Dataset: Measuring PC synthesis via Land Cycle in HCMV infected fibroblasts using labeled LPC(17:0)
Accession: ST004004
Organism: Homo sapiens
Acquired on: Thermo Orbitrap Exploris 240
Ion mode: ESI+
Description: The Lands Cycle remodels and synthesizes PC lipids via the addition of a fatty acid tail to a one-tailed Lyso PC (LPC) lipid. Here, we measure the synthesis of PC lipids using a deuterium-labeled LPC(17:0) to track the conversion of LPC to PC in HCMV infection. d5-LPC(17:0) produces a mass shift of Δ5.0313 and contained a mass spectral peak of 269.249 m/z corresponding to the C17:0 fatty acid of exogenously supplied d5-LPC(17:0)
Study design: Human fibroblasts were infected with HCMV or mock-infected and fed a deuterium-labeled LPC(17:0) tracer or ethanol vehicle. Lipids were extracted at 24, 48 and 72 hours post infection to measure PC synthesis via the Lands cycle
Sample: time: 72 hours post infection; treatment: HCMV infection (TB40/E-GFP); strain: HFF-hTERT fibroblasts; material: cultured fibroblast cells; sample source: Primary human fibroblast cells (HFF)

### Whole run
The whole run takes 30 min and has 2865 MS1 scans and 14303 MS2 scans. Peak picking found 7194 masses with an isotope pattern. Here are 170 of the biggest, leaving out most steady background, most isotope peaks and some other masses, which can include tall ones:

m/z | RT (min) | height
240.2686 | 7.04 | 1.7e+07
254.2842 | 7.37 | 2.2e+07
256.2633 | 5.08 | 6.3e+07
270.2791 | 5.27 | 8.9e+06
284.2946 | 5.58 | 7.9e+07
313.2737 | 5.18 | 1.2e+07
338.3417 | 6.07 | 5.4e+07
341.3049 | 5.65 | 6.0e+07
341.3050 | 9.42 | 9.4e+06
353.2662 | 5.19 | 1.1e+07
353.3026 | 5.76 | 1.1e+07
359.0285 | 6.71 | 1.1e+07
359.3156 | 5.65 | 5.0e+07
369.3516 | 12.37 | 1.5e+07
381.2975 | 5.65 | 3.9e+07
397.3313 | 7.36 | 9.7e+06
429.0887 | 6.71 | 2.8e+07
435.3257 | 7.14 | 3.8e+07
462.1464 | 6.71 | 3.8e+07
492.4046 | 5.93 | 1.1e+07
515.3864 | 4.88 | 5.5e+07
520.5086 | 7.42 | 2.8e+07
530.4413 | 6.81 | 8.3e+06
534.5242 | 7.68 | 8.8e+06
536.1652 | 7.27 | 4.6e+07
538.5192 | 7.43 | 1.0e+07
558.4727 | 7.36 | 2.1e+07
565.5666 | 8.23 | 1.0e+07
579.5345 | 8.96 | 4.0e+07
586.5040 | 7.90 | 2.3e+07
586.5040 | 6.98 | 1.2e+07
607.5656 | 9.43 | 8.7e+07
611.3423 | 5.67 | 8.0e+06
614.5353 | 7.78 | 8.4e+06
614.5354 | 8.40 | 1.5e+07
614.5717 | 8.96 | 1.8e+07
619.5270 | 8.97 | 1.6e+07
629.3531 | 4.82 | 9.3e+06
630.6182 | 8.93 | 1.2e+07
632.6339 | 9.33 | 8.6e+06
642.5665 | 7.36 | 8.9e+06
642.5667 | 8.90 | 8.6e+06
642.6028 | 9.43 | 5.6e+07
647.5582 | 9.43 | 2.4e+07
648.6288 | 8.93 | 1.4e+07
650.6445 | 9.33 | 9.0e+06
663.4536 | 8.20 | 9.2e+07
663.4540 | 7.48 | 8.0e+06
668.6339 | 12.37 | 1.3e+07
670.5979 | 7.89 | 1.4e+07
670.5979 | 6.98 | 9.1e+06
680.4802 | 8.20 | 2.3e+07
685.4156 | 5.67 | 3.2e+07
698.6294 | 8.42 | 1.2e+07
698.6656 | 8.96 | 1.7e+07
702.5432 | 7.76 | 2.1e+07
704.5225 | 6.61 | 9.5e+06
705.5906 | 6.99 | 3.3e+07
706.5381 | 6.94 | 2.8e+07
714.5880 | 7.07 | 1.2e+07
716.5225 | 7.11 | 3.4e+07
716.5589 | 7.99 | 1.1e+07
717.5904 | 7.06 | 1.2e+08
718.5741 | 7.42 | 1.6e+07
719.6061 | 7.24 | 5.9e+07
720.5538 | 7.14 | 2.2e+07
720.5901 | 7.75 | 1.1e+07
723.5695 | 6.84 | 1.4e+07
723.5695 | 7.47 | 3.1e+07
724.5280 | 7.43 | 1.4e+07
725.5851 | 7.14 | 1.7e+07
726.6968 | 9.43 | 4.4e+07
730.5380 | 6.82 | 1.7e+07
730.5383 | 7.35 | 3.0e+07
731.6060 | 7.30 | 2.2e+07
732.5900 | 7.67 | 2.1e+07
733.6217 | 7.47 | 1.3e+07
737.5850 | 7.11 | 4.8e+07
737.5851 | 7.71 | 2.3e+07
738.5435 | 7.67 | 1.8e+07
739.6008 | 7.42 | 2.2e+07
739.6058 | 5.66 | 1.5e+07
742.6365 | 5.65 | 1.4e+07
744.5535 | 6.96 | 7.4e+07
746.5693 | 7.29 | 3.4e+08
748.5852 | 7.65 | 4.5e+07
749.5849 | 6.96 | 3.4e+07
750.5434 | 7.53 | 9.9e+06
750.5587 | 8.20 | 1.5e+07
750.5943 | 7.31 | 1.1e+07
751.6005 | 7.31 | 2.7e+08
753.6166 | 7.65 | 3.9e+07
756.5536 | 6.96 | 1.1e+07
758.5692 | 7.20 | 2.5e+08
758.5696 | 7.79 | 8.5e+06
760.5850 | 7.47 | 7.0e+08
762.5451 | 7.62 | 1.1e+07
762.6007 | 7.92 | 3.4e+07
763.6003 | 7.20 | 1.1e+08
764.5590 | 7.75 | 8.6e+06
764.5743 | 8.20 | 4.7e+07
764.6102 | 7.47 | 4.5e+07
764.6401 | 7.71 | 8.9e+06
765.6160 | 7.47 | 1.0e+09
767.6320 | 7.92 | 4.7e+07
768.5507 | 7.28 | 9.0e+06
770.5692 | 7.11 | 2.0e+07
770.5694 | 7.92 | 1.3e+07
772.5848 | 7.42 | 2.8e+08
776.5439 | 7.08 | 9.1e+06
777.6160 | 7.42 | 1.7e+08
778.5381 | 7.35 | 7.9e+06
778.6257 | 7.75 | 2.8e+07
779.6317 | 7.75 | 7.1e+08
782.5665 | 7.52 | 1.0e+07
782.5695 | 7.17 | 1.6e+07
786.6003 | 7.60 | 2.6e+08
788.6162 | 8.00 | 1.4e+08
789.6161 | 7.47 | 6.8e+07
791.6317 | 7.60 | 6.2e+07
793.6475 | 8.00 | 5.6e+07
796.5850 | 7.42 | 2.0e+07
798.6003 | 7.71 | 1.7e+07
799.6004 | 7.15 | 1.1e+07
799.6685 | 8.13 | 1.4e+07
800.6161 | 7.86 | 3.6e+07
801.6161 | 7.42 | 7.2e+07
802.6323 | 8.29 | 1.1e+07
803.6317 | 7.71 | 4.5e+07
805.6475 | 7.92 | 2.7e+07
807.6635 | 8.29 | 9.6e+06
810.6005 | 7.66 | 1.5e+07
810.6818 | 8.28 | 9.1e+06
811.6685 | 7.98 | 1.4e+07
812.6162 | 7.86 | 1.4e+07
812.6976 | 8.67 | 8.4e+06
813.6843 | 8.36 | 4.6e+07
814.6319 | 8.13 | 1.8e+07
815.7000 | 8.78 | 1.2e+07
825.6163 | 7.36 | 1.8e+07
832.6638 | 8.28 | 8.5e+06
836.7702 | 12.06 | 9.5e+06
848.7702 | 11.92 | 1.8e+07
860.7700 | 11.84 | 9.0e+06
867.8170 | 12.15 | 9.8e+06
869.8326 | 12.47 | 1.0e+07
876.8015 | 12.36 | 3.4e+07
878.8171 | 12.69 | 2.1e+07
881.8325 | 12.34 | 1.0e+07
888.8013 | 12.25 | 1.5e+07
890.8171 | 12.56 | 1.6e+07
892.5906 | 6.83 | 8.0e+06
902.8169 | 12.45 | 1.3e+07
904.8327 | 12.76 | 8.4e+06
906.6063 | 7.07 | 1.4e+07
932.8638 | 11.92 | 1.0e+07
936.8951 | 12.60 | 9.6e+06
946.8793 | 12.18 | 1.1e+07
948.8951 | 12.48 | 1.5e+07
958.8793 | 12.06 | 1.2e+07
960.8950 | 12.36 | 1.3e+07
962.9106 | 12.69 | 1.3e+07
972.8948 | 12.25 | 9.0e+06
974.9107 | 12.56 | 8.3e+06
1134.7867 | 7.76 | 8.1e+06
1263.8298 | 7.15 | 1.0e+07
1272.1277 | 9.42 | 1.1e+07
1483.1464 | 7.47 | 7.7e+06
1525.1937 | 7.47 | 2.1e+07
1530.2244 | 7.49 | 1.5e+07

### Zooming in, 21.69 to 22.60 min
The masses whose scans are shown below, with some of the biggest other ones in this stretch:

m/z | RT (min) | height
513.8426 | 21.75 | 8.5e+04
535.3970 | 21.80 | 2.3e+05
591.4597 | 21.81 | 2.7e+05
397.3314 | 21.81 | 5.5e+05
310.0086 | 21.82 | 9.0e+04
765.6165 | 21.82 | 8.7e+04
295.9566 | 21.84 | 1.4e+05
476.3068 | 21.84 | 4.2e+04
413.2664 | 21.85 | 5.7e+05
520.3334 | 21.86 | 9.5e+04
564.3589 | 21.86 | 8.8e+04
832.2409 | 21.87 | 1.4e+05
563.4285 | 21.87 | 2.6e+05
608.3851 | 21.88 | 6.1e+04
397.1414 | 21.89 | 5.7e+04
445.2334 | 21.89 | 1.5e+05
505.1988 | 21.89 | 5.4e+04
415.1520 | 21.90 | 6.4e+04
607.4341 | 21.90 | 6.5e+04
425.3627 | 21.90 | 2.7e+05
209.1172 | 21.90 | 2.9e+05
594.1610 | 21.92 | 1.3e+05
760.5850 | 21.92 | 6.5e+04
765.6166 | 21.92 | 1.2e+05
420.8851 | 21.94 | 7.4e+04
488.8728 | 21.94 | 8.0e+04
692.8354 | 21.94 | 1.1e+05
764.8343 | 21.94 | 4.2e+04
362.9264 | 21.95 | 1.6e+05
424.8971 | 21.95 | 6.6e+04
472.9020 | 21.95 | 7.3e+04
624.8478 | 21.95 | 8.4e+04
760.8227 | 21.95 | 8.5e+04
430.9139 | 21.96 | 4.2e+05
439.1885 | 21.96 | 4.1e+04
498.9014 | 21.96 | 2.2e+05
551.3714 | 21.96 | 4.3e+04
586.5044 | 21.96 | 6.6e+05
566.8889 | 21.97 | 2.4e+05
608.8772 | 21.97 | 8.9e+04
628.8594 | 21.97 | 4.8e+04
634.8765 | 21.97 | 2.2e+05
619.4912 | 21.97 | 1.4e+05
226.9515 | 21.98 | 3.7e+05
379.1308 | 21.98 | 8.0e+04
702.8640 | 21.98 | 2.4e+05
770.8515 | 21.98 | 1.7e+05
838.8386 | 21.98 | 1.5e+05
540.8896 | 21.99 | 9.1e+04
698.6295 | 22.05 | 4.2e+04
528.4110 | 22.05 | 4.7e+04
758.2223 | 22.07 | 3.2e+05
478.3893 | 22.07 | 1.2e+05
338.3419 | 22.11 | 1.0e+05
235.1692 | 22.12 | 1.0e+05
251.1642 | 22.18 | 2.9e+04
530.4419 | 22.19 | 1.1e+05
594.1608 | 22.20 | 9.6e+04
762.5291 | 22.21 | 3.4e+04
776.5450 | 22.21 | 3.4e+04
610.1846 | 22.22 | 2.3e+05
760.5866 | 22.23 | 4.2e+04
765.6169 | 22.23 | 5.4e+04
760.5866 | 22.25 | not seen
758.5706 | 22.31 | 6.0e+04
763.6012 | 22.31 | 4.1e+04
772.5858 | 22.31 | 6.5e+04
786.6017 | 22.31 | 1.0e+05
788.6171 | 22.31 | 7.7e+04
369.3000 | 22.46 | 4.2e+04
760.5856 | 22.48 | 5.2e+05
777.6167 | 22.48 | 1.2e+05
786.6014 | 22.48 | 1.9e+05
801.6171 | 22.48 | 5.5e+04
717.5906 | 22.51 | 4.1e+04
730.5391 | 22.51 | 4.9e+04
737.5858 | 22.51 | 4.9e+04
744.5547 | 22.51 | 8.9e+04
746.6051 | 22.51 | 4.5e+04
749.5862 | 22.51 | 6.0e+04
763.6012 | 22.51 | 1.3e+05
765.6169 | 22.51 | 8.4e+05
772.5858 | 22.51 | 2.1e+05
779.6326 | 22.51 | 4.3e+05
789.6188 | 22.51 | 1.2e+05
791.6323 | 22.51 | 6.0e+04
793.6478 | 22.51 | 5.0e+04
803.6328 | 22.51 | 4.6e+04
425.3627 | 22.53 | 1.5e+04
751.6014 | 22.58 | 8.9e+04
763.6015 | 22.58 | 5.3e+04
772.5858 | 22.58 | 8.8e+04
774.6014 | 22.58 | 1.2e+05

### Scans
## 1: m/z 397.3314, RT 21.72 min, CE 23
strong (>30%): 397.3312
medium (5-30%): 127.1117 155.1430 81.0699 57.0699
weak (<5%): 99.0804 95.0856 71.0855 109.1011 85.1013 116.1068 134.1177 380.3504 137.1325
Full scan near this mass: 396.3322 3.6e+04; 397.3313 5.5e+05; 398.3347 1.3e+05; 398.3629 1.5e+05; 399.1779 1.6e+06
The ion is C24H45O4+. Class: Fatty Acyls. Possibly formed in the source.
Peak formulas, by exact mass:
- 57.0699: C4H9+
- 71.0855: C5H11+
- 81.0699: C6H9+
- 85.1013: C6H13+
- 95.0856: C7H11+
- 99.0804: C6H11O+
- 109.1011: C8H13+
- 127.1117: C8H15O+
- 137.1325: C10H17+
- 155.1430: C10H19O+
- 397.3312: C24H45O4+ precursor

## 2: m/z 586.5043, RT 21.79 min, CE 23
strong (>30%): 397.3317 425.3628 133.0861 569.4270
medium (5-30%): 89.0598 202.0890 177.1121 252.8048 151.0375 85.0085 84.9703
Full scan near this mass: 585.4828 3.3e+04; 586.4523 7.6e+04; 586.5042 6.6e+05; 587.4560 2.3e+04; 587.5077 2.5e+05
Best ion formula, uncertain: C34H68NO6+.
Peak formulas, by exact mass:
- 397.3317: C24H45O4+
- 425.3628: C26H49O4+

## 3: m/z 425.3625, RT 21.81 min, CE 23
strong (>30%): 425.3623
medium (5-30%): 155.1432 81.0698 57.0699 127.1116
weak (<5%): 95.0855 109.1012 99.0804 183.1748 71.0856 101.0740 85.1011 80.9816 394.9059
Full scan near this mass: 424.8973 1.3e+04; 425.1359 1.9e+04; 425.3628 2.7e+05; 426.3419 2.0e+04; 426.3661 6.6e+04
The ion is C26H49O4+. Possibly formed in the source.
Peak formulas, by exact mass:
- 57.0699: C4H9+
- 71.0856: C5H11+
- 81.0698: C6H9+
- 85.1011: C6H13+
- 95.0855: C7H11+
- 99.0804: C6H11O+
- 109.1012: C8H13+
- 127.1116: C8H15O+
- 155.1432: C10H19O+
- 183.1748: C12H23O+
- 425.3623: C26H49O4+ precursor

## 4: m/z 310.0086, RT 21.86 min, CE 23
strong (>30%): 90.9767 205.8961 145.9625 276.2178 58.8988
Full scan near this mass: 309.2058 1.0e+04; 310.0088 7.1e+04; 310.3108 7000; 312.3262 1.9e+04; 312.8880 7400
Likely inorganic or metal-containing ion.

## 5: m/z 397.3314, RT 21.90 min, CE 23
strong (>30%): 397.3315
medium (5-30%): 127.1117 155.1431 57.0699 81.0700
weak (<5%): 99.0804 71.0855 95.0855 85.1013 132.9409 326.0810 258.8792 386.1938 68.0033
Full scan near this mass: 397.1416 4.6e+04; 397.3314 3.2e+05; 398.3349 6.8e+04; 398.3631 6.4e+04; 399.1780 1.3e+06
The ion is C24H45O4+. Possibly formed in the source.
Peak formulas, by exact mass:
- 57.0699: C4H9+
- 71.0855: C5H11+
- 81.0700: C6H9+
- 85.1013: C6H13+
- 95.0855: C7H11+
- 99.0804: C6H11O+
- 127.1117: C8H15O+
- 155.1431: C10H19O+
- 397.3315: C24H45O4+ precursor

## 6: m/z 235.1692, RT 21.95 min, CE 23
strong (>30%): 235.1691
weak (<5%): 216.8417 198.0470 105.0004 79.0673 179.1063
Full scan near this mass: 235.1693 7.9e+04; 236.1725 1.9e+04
Best ion formula, uncertain: C15H23O2+.

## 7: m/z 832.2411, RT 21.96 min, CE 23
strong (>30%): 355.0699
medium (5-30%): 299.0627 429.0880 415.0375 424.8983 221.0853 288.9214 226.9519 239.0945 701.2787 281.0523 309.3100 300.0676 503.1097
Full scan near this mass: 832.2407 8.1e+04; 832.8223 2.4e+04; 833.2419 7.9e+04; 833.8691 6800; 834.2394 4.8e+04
Likely siloxane background ion. A better scan would help confirm this.

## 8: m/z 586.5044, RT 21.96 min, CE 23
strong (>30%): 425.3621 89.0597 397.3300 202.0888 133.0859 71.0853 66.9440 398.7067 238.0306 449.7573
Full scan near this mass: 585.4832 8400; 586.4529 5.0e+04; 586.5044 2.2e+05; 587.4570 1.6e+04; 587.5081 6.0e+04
Likely formula C34H64O6 ([M+NH4]+, ion C34H68NO6+).
Peak formulas, by exact mass:
- 71.0853: C5H11+
- 397.3300: C24H45O4+
- 425.3621: C26H49O4+

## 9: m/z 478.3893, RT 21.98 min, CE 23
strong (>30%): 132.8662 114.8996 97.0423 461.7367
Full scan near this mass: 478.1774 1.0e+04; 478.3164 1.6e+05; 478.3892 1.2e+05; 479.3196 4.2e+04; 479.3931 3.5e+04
Best ion formula, uncertain: C29H52NO4+. Much of the strong signal is not assigned to this ion. The spectrum may be mixed.

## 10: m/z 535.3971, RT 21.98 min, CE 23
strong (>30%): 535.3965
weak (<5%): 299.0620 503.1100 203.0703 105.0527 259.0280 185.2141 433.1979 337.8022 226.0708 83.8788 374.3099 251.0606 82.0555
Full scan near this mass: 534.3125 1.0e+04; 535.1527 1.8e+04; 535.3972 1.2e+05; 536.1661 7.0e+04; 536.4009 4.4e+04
Best ion formula, uncertain: C30H56NaO6+. This ion alone may not settle the call.

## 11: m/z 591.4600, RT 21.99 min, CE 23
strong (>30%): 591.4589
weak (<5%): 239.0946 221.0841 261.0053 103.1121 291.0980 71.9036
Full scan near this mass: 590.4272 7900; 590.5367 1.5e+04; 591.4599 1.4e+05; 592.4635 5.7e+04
Best ion formula, uncertain: C34H64NaO6+. This ion alone may not settle the call.

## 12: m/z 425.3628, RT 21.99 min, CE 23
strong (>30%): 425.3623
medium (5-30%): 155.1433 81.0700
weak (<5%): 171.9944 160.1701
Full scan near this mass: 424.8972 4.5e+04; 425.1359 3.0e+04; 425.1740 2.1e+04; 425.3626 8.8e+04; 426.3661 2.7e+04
The ion is C26H49O4+.
Peak formulas, by exact mass:
- 81.0700: C6H9+
- 155.1433: C10H19O+
- 425.3623: C26H49O4+ precursor

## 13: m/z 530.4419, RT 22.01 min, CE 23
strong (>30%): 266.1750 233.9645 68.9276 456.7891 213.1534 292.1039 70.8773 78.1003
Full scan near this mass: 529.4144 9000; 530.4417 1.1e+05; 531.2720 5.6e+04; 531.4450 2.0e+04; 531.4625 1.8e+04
Best ion formula, uncertain: C30H60NO6+. A better scan would help confirm this. Much of the strong signal is not assigned to this ion.

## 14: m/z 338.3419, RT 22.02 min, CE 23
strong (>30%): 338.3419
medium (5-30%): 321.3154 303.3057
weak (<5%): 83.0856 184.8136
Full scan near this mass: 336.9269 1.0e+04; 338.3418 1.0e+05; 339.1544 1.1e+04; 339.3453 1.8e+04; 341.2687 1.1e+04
The ion is C22H44NO+.
Peak formulas, by exact mass:
- 83.0856: C6H11+
- 321.3154: C22H41O+ loss of NH3
- 338.3419: C22H44NO+ precursor

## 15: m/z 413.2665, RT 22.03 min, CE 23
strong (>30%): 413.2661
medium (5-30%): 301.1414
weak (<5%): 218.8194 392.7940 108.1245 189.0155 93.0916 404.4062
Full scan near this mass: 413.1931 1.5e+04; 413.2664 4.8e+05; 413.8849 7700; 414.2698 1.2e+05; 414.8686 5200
Tentatively Dioctyl Phthalate, CCCCCCCCOC(=O)c1ccccc1C(=O)OCCCCCCCC or a related isomer (C24H38O4, [M+Na]+). Class: Benzene and substituted derivatives.
Peak formulas, by exact mass:
- 189.0155: C8H6NaO4+
- 301.1414: C16H22NaO4+
- 413.2661: C24H38NaO4+ precursor

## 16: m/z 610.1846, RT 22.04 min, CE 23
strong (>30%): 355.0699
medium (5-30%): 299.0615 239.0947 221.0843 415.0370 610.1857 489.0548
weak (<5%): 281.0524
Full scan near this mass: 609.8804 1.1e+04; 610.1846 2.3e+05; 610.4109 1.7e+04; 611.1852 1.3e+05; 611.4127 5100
Likely siloxane background ion.

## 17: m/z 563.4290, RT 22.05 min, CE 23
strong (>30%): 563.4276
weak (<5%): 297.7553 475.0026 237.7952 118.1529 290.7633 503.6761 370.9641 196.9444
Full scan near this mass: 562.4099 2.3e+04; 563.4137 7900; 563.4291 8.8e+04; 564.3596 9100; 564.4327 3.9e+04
Best ion formula, uncertain: C32H60NaO6+. A better scan would help confirm this.

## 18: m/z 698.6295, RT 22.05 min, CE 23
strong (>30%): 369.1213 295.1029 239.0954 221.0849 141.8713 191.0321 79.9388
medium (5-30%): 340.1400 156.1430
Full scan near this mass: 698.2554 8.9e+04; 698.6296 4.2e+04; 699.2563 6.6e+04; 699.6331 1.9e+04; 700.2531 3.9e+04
Best ion formula, uncertain: C42H84NO6+. A better scan would help confirm this. The spectrum may be mixed.

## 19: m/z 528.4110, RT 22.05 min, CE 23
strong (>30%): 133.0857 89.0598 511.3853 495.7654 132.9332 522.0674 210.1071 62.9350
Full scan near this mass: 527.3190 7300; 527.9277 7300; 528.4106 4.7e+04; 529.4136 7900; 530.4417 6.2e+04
Best ion formula, uncertain: C26H58NO9+.
Possible structures for C26H54O9 [M+NH4]+ (probability):
- CCCCCCCCCCOCCOCCOCCOCCOCCOCCOCCOCCO: 42%
- other: 58%
Peak formulas, by exact mass:
- 89.0598: C4H9O2+
- 133.0857: C6H13O3+
- 511.3853: C26H55O9+ loss of NH3

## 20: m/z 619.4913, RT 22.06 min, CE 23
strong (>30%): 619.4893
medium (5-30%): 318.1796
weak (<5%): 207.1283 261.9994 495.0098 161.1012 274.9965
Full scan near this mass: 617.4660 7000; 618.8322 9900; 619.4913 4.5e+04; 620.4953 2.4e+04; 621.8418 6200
Best ion formula, uncertain: C36H68NaO6+. This ion alone may not settle the call.

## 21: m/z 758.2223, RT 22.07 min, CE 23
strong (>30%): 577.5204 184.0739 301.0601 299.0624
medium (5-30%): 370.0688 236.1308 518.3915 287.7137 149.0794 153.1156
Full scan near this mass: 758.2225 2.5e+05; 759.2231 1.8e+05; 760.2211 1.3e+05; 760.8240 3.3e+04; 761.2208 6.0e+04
Likely siloxane background ion. A better scan would help confirm this.

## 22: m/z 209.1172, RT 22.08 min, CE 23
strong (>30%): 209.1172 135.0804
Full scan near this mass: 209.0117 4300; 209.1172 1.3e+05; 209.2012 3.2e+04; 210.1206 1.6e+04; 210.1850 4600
The ion is C12H17O3+.
Peak formulas, by exact mass:
- 135.0804: C9H11O+ loss of C3H6O2
- 209.1172: C12H17O3+ precursor

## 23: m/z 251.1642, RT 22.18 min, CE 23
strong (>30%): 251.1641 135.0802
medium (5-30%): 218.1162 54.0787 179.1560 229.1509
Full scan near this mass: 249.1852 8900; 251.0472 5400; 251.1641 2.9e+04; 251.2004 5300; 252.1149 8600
The ion is C15H23O3+.
Peak formulas, by exact mass:
- 135.0802: C9H11O+
- 251.1641: C15H23O3+ precursor

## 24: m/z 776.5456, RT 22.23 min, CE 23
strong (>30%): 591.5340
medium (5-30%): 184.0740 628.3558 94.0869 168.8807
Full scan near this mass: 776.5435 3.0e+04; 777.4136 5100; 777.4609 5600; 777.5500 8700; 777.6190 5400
phosphatidylserine; PS 35:1; C41H78NO10P; [M+H]+.
Peak formulas, by exact mass:
- 591.5340: C38H71O4+

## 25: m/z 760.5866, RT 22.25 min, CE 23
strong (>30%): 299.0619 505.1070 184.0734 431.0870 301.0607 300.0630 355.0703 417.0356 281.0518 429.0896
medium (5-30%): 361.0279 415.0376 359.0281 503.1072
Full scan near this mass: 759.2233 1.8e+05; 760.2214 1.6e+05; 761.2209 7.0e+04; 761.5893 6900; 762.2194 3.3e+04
PC 34:1, C42H82NO8P, [M+H]+; phosphatidylcholine by its class-specific fragments.
Peak formulas, by exact mass:
- 184.0734: C5H15NO4P+

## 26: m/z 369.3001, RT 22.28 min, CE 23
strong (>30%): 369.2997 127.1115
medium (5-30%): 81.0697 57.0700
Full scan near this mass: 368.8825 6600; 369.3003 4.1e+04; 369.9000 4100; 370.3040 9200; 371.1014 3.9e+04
The ion is C22H41O4+.
Peak formulas, by exact mass:
- 57.0700: C4H9+
- 81.0697: C6H9+
- 127.1115: C8H15O+
- 369.2997: C22H41O4+ precursor

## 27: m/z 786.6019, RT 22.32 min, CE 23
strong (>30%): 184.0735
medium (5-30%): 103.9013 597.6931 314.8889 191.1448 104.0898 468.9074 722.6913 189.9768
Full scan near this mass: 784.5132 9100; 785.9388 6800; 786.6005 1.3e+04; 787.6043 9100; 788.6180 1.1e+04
Lipid: PC 36:2 (C44H84NO8P, [M+H]+).
Peak formulas, by exact mass:
- 184.0735: C5H15NO4P+

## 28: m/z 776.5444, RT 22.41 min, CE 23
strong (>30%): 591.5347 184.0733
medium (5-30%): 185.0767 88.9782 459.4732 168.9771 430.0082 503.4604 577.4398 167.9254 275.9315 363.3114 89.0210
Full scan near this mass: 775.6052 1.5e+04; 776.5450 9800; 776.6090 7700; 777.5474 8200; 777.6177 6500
Likely formula C41H78NO10P ([M+H]+, ion C41H79NO10P+).
Peak formulas, by exact mass:
- 184.0733: C5H15NO4P+
- 363.3114: C20H43O5+
- 591.5347: C38H71O4+

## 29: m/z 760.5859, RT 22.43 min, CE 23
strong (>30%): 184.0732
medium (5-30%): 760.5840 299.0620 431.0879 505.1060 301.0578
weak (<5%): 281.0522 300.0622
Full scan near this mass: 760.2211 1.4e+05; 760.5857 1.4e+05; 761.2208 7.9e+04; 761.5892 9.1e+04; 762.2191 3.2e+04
Likely formula C42H82NO8P ([M+H]+, ion C42H83NO8P+).
Peak formulas, by exact mass:
- 184.0732: C5H15NO4P+
- 760.5840: C42H83NO8P+ precursor

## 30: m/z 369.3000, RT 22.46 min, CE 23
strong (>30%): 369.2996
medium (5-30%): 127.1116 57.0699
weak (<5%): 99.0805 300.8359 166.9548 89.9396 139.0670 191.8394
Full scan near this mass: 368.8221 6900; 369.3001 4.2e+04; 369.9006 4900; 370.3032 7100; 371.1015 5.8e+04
Best ion formula, uncertain: C22H41O4+.
Possible structures for C22H40O4 [M+H]+ (probability):
- [2-(2-ethylhexanoyloxy)cyclohexyl] 2-ethylhexanoate, CCCCC(CC)C(=O)OC1CCCCC1OC(=O)C(CC)CCCC: 20%
- [2-(2-methylheptanoyloxy)cyclohexyl] 2-methylheptanoate, CCCCCC(C)C(=O)OC1CCCCC1OC(=O)C(C)CCCCC: 11%
- [(1R,2R)-2-octanoyloxycyclohexyl] octanoate, CCCCCCCC(=O)OC1CCCCC1OC(=O)CCCCCCC: 6%
- other: 63%
Peak formulas, by exact mass:
- 57.0699: C4H9+
- 99.0805: C6H11O+
- 127.1116: C8H15O+
- 369.2996: C22H41O4+ precursor

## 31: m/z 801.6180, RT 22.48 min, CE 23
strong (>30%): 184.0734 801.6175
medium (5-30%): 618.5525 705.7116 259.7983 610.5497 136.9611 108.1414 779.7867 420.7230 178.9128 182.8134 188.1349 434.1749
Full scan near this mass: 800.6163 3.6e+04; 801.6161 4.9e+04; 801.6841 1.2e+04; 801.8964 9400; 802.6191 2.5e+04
Best ion formula, uncertain: C45H87NO8P+.

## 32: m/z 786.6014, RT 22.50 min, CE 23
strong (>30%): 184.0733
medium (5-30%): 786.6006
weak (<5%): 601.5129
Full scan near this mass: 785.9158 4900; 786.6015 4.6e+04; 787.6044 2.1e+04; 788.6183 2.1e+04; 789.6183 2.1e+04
phosphatidylcholine; PC 36:2; C44H84NO8P; [M+H]+. Only the total of carbons and double bonds is known.
Peak formulas, by exact mass:
- 184.0733: C5H15NO4P+
- 786.6006: C44H85NO8P+ precursor

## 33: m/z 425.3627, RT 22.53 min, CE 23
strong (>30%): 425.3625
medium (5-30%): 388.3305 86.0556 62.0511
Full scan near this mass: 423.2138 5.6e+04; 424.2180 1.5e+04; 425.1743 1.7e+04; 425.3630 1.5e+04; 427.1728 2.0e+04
Best ion formula, uncertain: C26H49O4+. Possibly formed in the source. The spectrum may be mixed.

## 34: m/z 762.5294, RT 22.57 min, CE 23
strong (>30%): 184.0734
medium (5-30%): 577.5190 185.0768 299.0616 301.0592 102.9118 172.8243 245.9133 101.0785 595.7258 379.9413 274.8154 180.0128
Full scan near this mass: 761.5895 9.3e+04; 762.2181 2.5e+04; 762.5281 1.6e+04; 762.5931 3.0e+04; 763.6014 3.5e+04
Likely formula C40H76NO10P ([M+H]+, ion C40H77NO10P+). Class: Glycerophospholipids.
Peak formulas, by exact mass:
- 184.0734: C5H15NO4P+
- 577.5190: C37H69O4+

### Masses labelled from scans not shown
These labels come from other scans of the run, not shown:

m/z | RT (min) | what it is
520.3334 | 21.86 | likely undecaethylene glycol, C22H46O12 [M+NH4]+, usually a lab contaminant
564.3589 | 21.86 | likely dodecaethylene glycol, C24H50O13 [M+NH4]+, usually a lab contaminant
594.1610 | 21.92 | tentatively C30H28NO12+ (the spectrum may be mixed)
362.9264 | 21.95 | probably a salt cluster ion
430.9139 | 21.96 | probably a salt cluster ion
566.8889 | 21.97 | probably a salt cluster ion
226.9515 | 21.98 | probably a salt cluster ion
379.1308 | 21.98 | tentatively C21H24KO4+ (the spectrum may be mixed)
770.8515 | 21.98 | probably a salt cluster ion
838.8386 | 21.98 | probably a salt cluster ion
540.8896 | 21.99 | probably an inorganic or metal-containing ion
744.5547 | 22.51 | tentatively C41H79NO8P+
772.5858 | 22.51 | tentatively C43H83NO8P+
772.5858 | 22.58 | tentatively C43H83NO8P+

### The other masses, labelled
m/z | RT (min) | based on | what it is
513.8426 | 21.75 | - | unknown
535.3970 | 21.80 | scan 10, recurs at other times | tentatively C30H56NaO6+ (perhaps background, or a peak's tail)
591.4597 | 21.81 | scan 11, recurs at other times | tentatively C34H64NaO6+ (perhaps background, or a peak's tail)
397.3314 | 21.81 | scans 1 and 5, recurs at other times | C24H45O4+ (perhaps background, or a peak's tail)
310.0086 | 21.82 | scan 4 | probably an inorganic or metal-containing ion
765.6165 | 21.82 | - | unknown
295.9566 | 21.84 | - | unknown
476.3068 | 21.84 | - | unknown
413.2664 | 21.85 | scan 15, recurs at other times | tentatively Dioctyl Phthalate or an isomer, C24H38O4 [M+Na]+, usually a lab contaminant (perhaps background, or a peak's tail)
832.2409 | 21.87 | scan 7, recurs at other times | probably a siloxane background ion (perhaps background, or a peak's tail)
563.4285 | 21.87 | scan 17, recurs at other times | tentatively C32H60NaO6+ (perhaps background, or a peak's tail)
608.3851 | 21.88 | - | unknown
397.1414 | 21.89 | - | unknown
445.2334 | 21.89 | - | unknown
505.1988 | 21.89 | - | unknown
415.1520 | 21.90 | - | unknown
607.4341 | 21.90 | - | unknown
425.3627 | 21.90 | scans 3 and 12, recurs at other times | C26H49O4+ (perhaps background, or a peak's tail)
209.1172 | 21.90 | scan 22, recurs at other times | C12H17O3+ (perhaps background, or a peak's tail)
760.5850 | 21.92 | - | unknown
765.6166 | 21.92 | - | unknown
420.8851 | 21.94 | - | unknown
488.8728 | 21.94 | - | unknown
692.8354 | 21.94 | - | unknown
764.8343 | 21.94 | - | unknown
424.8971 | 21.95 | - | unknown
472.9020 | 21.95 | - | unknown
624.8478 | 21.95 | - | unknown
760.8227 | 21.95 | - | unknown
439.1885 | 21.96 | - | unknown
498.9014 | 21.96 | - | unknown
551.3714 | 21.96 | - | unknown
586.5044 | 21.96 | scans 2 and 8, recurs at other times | probably C34H64O6 [M+NH4]+ (perhaps background, or a peak's tail)
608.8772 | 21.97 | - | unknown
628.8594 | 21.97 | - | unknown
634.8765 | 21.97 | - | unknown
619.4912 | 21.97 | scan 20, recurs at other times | tentatively C36H68NaO6+ (perhaps background, or a peak's tail)
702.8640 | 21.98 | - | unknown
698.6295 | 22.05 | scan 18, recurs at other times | tentatively C42H84NO6+ (the spectrum may be mixed) (perhaps background, or a peak's tail)
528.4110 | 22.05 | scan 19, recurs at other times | tentatively C26H58NO9+ (perhaps background, or a peak's tail)
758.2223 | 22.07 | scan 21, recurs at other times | probably a siloxane background ion (perhaps background, or a peak's tail)
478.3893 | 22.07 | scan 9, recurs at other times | tentatively C29H52NO4+ (the spectrum may be mixed) (perhaps background, or a peak's tail)
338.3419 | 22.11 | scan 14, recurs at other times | C22H44NO+ (perhaps background, or a peak's tail)
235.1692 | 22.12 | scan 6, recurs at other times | tentatively C15H23O2+ (perhaps background, or a peak's tail)
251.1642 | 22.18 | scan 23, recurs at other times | C15H23O3+ (perhaps background, or a peak's tail)
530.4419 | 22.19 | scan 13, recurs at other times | tentatively C30H60NO6+ (the spectrum may be mixed) (perhaps background, or a peak's tail)
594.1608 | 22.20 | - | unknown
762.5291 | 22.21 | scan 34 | probably C40H76NO10P [M+H]+
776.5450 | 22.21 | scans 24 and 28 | PS 35:1, C41H78NO10P [M+H]+
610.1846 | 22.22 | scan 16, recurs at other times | probably a siloxane background ion (perhaps background, or a peak's tail)
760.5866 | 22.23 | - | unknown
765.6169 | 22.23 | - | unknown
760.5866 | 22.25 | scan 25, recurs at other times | PC 34:1, C42H82NO8P [M+H]+ (not in the survey scan, so doubtful) (perhaps background, or a peak's tail)
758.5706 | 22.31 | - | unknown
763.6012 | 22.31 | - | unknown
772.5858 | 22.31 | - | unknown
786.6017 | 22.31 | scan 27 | PC 36:2, C44H84NO8P [M+H]+
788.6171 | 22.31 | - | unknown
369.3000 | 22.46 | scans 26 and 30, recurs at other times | C22H41O4+ (perhaps background, or a peak's tail)
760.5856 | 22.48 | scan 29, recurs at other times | probably C42H82NO8P [M+H]+ (perhaps background, or a peak's tail)
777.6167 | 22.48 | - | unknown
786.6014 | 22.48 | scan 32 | PC 36:2, C44H84NO8P [M+H]+
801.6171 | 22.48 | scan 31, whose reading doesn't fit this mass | unknown
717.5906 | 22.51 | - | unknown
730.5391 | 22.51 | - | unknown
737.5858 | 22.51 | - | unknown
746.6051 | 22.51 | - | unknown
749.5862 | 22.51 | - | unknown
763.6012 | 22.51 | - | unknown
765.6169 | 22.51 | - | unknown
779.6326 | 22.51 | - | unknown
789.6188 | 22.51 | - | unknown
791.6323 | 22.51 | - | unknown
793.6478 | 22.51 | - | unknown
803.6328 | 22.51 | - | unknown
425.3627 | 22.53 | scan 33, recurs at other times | tentatively C26H49O4+ (the spectrum may be mixed) (perhaps background, or a peak's tail)
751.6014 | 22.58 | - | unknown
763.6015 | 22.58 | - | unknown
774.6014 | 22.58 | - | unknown